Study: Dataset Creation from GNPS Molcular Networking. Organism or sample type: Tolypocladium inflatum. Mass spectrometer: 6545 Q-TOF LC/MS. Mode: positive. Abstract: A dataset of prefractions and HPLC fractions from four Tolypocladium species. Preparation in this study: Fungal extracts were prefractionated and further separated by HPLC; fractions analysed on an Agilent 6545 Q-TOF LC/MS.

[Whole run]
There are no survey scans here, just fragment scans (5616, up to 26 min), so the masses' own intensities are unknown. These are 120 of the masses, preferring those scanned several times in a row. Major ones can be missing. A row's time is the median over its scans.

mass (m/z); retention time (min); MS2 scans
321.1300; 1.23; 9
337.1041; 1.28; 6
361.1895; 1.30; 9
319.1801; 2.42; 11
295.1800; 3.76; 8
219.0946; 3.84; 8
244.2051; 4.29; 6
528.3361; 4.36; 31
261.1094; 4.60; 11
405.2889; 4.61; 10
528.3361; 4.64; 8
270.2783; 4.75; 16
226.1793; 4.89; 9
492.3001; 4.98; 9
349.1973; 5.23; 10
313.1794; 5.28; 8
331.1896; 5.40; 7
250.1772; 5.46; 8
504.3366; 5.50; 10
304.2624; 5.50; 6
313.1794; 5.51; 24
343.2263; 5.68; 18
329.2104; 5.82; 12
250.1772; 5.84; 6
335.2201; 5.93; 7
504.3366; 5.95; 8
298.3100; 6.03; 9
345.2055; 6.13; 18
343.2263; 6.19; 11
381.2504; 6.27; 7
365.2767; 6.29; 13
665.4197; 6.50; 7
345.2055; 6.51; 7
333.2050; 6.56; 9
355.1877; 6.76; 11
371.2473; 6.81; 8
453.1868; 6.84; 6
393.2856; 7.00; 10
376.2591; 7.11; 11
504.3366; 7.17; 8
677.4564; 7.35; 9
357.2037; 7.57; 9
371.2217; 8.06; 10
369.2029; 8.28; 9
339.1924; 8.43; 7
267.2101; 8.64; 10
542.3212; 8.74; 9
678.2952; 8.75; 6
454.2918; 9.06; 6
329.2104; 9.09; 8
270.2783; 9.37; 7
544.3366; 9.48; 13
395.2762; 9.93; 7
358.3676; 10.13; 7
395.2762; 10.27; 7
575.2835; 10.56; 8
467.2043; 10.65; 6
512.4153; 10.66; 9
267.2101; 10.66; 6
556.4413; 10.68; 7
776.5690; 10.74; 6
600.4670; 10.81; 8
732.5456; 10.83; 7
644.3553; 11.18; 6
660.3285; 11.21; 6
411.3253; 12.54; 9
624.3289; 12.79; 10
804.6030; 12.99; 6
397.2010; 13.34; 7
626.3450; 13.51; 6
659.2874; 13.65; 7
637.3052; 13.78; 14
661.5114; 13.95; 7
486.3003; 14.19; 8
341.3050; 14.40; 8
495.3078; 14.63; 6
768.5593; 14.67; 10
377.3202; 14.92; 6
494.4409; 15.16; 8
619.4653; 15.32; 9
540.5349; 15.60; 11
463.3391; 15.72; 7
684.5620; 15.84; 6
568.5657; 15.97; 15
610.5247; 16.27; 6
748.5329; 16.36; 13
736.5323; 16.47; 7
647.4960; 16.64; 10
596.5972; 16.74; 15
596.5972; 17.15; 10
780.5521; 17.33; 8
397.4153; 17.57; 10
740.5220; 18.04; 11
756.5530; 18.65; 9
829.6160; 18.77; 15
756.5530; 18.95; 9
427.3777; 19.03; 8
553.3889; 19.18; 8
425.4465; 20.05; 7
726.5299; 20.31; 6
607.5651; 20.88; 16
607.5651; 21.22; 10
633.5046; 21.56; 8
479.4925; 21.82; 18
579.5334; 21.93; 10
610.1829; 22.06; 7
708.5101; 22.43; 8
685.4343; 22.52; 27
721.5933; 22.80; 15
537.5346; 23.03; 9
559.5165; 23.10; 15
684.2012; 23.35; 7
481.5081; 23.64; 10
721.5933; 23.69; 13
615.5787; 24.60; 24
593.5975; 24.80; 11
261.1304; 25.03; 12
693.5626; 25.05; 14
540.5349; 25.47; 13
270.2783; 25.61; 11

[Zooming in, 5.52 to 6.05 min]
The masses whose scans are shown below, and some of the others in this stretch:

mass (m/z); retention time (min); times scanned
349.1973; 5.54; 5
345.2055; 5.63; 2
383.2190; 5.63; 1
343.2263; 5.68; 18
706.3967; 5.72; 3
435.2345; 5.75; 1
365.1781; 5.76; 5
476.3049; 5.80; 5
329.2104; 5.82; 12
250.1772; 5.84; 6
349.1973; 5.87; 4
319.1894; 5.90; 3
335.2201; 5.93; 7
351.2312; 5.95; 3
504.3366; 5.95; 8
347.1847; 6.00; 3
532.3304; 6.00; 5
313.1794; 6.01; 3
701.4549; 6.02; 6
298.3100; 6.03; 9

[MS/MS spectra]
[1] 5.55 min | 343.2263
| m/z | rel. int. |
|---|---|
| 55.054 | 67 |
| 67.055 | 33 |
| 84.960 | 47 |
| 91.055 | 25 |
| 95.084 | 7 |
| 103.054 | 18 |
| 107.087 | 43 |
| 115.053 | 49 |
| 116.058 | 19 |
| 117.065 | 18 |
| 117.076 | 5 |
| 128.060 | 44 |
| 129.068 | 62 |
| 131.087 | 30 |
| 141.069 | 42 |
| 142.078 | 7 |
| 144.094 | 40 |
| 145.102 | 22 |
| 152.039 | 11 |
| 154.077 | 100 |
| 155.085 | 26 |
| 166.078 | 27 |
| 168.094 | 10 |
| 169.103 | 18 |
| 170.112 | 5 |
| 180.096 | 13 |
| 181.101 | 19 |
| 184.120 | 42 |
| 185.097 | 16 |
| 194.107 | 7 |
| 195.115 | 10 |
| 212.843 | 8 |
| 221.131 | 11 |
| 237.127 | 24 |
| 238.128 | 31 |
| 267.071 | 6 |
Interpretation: Composition C22H31O3+; not identified further. (p = 0.99).
Possible structures for C22H32O4 [M+H-H2O]+ (probability): Iloprost, CC#CCC(C)C(O)C=CC1C(O)CC2CC(=CCCCC(=O)O)CC21 (0.13); none of these (0.87)
Fragment ions: 55.054: C4H7+; 67.055: C5H7+; 103.054: C8H7+; 115.053: C9H7+; 141.069: C11H9+; 144.094: C11H12+•; 145.102: C11H13+ (loss of C11H18O3); 154.077: C12H10+•; 155.085: C12H11+ (loss of C10H20O3); 166.078: C13H10+•; 181.101: C14H13+ (loss of C8H18O3); 185.097: C13H13O+ (loss of C9H18O2)

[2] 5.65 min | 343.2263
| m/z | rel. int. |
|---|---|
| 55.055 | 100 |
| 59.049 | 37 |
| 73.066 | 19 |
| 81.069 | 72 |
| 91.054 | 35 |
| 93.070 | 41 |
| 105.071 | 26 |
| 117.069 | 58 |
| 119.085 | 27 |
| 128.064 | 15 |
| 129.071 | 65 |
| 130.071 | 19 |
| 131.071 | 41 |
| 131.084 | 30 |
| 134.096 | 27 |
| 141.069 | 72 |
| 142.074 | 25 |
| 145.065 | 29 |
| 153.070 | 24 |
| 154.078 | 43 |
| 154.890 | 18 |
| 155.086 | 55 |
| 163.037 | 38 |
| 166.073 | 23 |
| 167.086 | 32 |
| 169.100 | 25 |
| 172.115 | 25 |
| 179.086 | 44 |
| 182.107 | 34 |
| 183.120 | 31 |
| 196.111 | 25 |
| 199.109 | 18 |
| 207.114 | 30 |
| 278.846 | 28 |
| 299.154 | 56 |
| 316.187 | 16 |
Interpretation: Composition C22H31O3+; not identified further. (p = 0.98).
Fragment ions: 55.055: C4H7+; 59.049: C3H7O+; 73.066: C4H9O+; 81.069: C6H9+; 91.054: C7H7+; 93.070: C7H9+; 117.069: C9H9+; 119.085: C9H11+; 141.069: C11H9+; 145.065: C10H9O+ (loss of C12H22O2); 153.070: C12H9+ (loss of C10H22O3); 154.078: C12H10+•; 155.086: C12H11+ (loss of C10H20O3); 167.086: C13H11+ (loss of C9H20O3); 179.086: C14H11+

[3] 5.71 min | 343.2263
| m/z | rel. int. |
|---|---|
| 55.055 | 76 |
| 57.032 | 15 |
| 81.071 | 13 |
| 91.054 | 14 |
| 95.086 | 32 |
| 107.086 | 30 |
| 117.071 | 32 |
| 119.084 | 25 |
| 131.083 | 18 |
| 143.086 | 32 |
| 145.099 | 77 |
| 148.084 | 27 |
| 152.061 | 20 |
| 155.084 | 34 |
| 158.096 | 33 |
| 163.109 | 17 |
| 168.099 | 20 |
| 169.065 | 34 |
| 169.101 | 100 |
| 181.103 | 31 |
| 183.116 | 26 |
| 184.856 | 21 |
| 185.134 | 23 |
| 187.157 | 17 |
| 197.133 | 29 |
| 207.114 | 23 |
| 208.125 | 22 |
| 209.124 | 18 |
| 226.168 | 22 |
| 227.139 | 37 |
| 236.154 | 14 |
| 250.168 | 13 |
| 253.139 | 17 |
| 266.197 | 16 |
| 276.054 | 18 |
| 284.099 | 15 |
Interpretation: Composition C22H31O3+; not identified further.

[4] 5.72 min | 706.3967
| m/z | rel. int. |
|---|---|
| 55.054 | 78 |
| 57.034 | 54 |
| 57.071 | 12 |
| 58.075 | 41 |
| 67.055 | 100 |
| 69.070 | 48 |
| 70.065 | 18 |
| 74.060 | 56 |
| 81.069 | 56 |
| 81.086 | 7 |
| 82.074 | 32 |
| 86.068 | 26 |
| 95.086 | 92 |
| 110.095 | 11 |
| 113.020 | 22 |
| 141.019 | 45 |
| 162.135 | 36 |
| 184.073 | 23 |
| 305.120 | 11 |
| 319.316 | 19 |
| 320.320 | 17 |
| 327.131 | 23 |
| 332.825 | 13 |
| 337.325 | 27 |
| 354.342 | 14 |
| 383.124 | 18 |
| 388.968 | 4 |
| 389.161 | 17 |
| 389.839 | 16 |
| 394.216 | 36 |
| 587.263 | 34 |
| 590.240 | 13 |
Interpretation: Low-mass fragments fit 95.086 C7H11+, 74.060 C3H8NO+, 70.065 C4H8N+, 69.070 C5H9+, 55.054 C4H7+. No formula scored well. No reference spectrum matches.

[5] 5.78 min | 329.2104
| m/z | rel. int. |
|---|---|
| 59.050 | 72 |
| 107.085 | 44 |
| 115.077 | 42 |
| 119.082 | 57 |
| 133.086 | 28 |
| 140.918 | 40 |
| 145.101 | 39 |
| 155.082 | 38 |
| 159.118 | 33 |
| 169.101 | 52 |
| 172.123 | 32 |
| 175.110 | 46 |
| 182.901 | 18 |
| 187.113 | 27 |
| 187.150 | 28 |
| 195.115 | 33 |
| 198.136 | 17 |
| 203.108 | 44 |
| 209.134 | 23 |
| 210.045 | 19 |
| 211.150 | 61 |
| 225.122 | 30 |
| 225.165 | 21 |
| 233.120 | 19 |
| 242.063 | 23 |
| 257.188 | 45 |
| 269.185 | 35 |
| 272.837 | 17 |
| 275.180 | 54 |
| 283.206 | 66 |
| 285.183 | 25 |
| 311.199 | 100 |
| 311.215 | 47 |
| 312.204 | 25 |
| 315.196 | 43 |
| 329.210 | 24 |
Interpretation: Ion C21H29O3+, likely [M+H]+ of C21H28O3; structure open.

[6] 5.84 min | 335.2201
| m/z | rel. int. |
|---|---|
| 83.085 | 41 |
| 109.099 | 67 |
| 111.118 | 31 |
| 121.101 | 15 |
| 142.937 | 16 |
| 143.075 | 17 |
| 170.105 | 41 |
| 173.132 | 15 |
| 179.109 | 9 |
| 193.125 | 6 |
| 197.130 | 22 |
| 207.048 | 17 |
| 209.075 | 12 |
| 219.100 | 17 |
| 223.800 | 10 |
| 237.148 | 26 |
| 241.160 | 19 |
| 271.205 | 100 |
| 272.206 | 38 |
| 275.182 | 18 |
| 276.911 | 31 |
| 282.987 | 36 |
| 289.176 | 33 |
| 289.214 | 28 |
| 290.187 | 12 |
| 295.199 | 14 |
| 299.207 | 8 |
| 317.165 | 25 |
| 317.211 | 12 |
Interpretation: Best ion formula, uncertain: C20H31O4+. A better scan would help confirm this. Some main peaks are unassigned, so the spectrum may be mixed.

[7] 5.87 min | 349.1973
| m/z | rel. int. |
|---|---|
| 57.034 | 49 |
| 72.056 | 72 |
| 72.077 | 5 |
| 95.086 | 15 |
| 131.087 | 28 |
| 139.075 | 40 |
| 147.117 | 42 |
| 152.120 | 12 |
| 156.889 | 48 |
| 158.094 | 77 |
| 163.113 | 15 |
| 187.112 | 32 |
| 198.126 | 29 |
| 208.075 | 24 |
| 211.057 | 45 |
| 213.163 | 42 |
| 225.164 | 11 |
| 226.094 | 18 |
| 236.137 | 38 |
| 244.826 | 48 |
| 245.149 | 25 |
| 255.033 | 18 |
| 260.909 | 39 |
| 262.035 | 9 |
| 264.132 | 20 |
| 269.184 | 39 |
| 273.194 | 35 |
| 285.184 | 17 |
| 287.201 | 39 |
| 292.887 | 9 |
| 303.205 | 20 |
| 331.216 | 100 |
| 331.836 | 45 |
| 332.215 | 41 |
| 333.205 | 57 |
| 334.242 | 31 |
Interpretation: Low-mass fragments fit 139.075 C8H11O2+, 57.034 C3H5O+. No formula scored well. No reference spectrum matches.

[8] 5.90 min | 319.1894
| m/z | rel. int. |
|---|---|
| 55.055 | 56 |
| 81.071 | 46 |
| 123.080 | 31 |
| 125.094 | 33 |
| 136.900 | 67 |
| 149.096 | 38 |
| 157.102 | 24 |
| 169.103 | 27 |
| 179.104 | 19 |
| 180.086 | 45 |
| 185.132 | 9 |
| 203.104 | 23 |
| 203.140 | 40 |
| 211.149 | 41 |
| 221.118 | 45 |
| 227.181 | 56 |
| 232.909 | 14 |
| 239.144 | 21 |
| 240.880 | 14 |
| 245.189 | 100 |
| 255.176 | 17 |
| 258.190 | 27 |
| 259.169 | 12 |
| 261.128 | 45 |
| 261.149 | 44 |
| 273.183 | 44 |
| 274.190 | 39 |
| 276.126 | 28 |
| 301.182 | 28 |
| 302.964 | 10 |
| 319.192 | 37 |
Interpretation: Best ion formula, uncertain: C19H27O4+.

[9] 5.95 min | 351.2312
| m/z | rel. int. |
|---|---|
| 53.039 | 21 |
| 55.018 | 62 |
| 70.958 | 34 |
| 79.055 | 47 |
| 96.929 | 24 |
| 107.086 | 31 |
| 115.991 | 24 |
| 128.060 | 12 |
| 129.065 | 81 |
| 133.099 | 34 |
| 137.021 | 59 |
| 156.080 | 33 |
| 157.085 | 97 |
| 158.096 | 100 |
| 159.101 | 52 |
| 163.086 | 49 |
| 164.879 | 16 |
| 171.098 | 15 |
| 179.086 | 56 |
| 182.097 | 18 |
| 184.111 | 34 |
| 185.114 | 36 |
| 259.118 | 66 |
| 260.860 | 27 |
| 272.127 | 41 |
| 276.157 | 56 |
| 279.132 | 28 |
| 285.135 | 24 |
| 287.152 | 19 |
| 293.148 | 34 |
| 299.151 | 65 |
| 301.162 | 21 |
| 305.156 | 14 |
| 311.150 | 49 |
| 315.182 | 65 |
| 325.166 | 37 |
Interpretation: Low-mass fragments fit 158.096 C11H12N+, 55.018 C3H3O+. No formula scored well. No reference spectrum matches.

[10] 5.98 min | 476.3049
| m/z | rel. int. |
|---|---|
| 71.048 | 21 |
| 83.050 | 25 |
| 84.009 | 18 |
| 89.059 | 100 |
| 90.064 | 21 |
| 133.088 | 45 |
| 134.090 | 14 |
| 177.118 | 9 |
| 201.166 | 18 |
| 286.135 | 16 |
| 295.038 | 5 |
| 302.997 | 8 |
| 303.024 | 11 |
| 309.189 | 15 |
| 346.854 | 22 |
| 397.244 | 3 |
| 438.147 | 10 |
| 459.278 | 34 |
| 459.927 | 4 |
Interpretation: Best ion formula, uncertain: C20H46NO11+. (p = 0.74).
Fragment ions: 83.050: C5H7O+; 89.059: C4H9O2+

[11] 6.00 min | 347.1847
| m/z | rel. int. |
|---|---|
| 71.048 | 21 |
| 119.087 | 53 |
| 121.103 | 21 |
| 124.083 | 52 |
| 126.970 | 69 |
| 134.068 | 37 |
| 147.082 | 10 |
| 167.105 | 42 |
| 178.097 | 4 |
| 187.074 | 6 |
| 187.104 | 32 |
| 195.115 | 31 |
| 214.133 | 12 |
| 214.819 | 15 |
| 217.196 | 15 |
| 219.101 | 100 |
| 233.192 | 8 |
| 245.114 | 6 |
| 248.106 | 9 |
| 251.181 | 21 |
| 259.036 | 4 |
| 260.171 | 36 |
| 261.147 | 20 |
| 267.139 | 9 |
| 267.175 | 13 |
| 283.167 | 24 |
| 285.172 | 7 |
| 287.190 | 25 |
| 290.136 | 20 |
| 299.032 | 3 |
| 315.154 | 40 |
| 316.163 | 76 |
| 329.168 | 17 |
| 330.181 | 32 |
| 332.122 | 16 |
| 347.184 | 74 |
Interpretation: Best ion formula, uncertain: C20H27O5+. Some main peaks are unassigned, so the spectrum may be mixed.

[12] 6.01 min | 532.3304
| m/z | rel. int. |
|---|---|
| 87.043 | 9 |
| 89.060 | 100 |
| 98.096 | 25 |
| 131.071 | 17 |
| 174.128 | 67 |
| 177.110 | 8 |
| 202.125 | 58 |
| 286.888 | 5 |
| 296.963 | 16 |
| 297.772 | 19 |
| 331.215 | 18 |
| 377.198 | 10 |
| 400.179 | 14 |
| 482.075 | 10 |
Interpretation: Low-mass fragments fit 98.096 C6H12N+, 89.060 C4H9O2+. No formula scored well. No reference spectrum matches.

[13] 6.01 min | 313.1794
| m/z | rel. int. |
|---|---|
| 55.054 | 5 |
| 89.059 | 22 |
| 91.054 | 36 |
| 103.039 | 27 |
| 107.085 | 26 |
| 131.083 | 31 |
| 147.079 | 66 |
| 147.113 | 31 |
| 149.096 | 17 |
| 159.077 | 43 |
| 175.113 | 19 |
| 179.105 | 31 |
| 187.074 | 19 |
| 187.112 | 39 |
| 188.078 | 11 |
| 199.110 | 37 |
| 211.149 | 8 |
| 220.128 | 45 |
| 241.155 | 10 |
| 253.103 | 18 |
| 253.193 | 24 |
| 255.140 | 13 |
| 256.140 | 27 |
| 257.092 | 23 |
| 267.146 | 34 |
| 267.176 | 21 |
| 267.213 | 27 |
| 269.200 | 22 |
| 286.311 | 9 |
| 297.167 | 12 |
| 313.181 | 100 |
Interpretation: Best ion formula, uncertain: C20H25O3+. Some main peaks are unassigned, so the spectrum may be mixed.

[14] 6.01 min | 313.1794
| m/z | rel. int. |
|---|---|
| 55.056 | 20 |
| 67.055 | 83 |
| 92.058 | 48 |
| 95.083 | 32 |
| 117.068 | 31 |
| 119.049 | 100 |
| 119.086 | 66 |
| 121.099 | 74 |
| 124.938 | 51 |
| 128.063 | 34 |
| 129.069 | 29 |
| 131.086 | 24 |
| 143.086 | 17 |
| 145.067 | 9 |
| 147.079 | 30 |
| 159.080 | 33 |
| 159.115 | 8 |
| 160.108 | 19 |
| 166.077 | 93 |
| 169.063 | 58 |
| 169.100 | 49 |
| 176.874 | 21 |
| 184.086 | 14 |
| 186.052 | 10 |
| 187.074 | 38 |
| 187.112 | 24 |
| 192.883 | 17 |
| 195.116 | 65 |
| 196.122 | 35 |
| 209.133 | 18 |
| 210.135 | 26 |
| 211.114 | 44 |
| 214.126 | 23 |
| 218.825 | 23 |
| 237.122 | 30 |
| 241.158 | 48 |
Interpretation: Composition C20H25O3+; not identified further. (p = 0.97).
Fragment ions: 67.055: C5H7+; 119.049: C8H7O+ (loss of C12H18O2); 119.086: C9H11+ (loss of C11H14O3); 129.069: C10H9+ (loss of C10H16O3); 131.086: C10H11+ (loss of C10H14O3); 143.086: C11H11+ (loss of C9H14O3); 147.079: C10H11O+ (loss of C10H14O2); 159.080: C11H11O+ (loss of C9H14O2); 166.077: C13H10+•; 169.100: C13H13+ (loss of C7H12O3); 187.112: C13H15O+ (loss of C7H10O2); 195.116: C15H15+ (loss of C5H10O3); 241.158: C17H21O+ (loss of C3H4O2)

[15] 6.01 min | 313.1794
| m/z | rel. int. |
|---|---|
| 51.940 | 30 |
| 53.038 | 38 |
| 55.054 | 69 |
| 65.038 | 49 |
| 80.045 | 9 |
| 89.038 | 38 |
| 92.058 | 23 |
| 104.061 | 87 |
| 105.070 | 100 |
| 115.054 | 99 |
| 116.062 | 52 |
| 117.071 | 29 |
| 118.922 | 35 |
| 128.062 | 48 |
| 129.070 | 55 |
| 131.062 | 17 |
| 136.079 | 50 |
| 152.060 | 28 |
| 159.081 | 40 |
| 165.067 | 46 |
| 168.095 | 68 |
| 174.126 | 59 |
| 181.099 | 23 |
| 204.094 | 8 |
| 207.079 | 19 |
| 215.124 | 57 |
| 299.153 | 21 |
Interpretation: Composition C20H25O3+; not identified further.

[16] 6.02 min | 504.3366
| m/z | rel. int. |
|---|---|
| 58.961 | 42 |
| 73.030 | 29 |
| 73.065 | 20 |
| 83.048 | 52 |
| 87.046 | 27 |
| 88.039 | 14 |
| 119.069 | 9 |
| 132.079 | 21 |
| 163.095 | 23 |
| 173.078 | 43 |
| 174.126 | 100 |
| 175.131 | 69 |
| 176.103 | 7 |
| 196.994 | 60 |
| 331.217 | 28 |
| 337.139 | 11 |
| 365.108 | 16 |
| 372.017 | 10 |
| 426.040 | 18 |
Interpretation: Low-mass fragments fit 88.039 C3H6NO2+, 73.065 C4H9O+. No formula scored well. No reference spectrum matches.

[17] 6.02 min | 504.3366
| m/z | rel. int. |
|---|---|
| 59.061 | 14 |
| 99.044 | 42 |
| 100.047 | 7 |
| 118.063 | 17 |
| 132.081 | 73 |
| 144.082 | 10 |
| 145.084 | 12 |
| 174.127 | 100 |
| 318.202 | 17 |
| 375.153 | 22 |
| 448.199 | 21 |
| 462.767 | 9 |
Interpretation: Low-mass fragments fit 132.081 C9H10N+, 99.044 C5H7O2+. No formula scored well. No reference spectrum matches.

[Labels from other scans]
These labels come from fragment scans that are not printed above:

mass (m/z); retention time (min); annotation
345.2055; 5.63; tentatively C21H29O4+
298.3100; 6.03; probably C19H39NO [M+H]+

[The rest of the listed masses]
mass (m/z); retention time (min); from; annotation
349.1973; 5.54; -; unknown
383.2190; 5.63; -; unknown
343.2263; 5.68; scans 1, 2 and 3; C22H31O3+
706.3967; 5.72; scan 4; unknown
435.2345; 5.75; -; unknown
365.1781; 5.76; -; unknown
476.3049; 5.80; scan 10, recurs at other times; tentatively C20H46NO11+ (perhaps background, or a peak's tail)
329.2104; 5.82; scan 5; probably C21H28O3 [M+H]+
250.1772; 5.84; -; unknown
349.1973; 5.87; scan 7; unknown
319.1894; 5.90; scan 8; tentatively C19H27O4+
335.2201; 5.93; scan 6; tentatively C20H31O4+ (the spectrum may be mixed)
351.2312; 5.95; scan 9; unknown
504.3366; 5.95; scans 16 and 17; unknown
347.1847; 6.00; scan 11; tentatively C20H27O5+ (the spectrum may be mixed)
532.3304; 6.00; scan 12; unknown
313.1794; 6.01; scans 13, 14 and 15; tentatively C20H25O3+ (the spectrum may be mixed)
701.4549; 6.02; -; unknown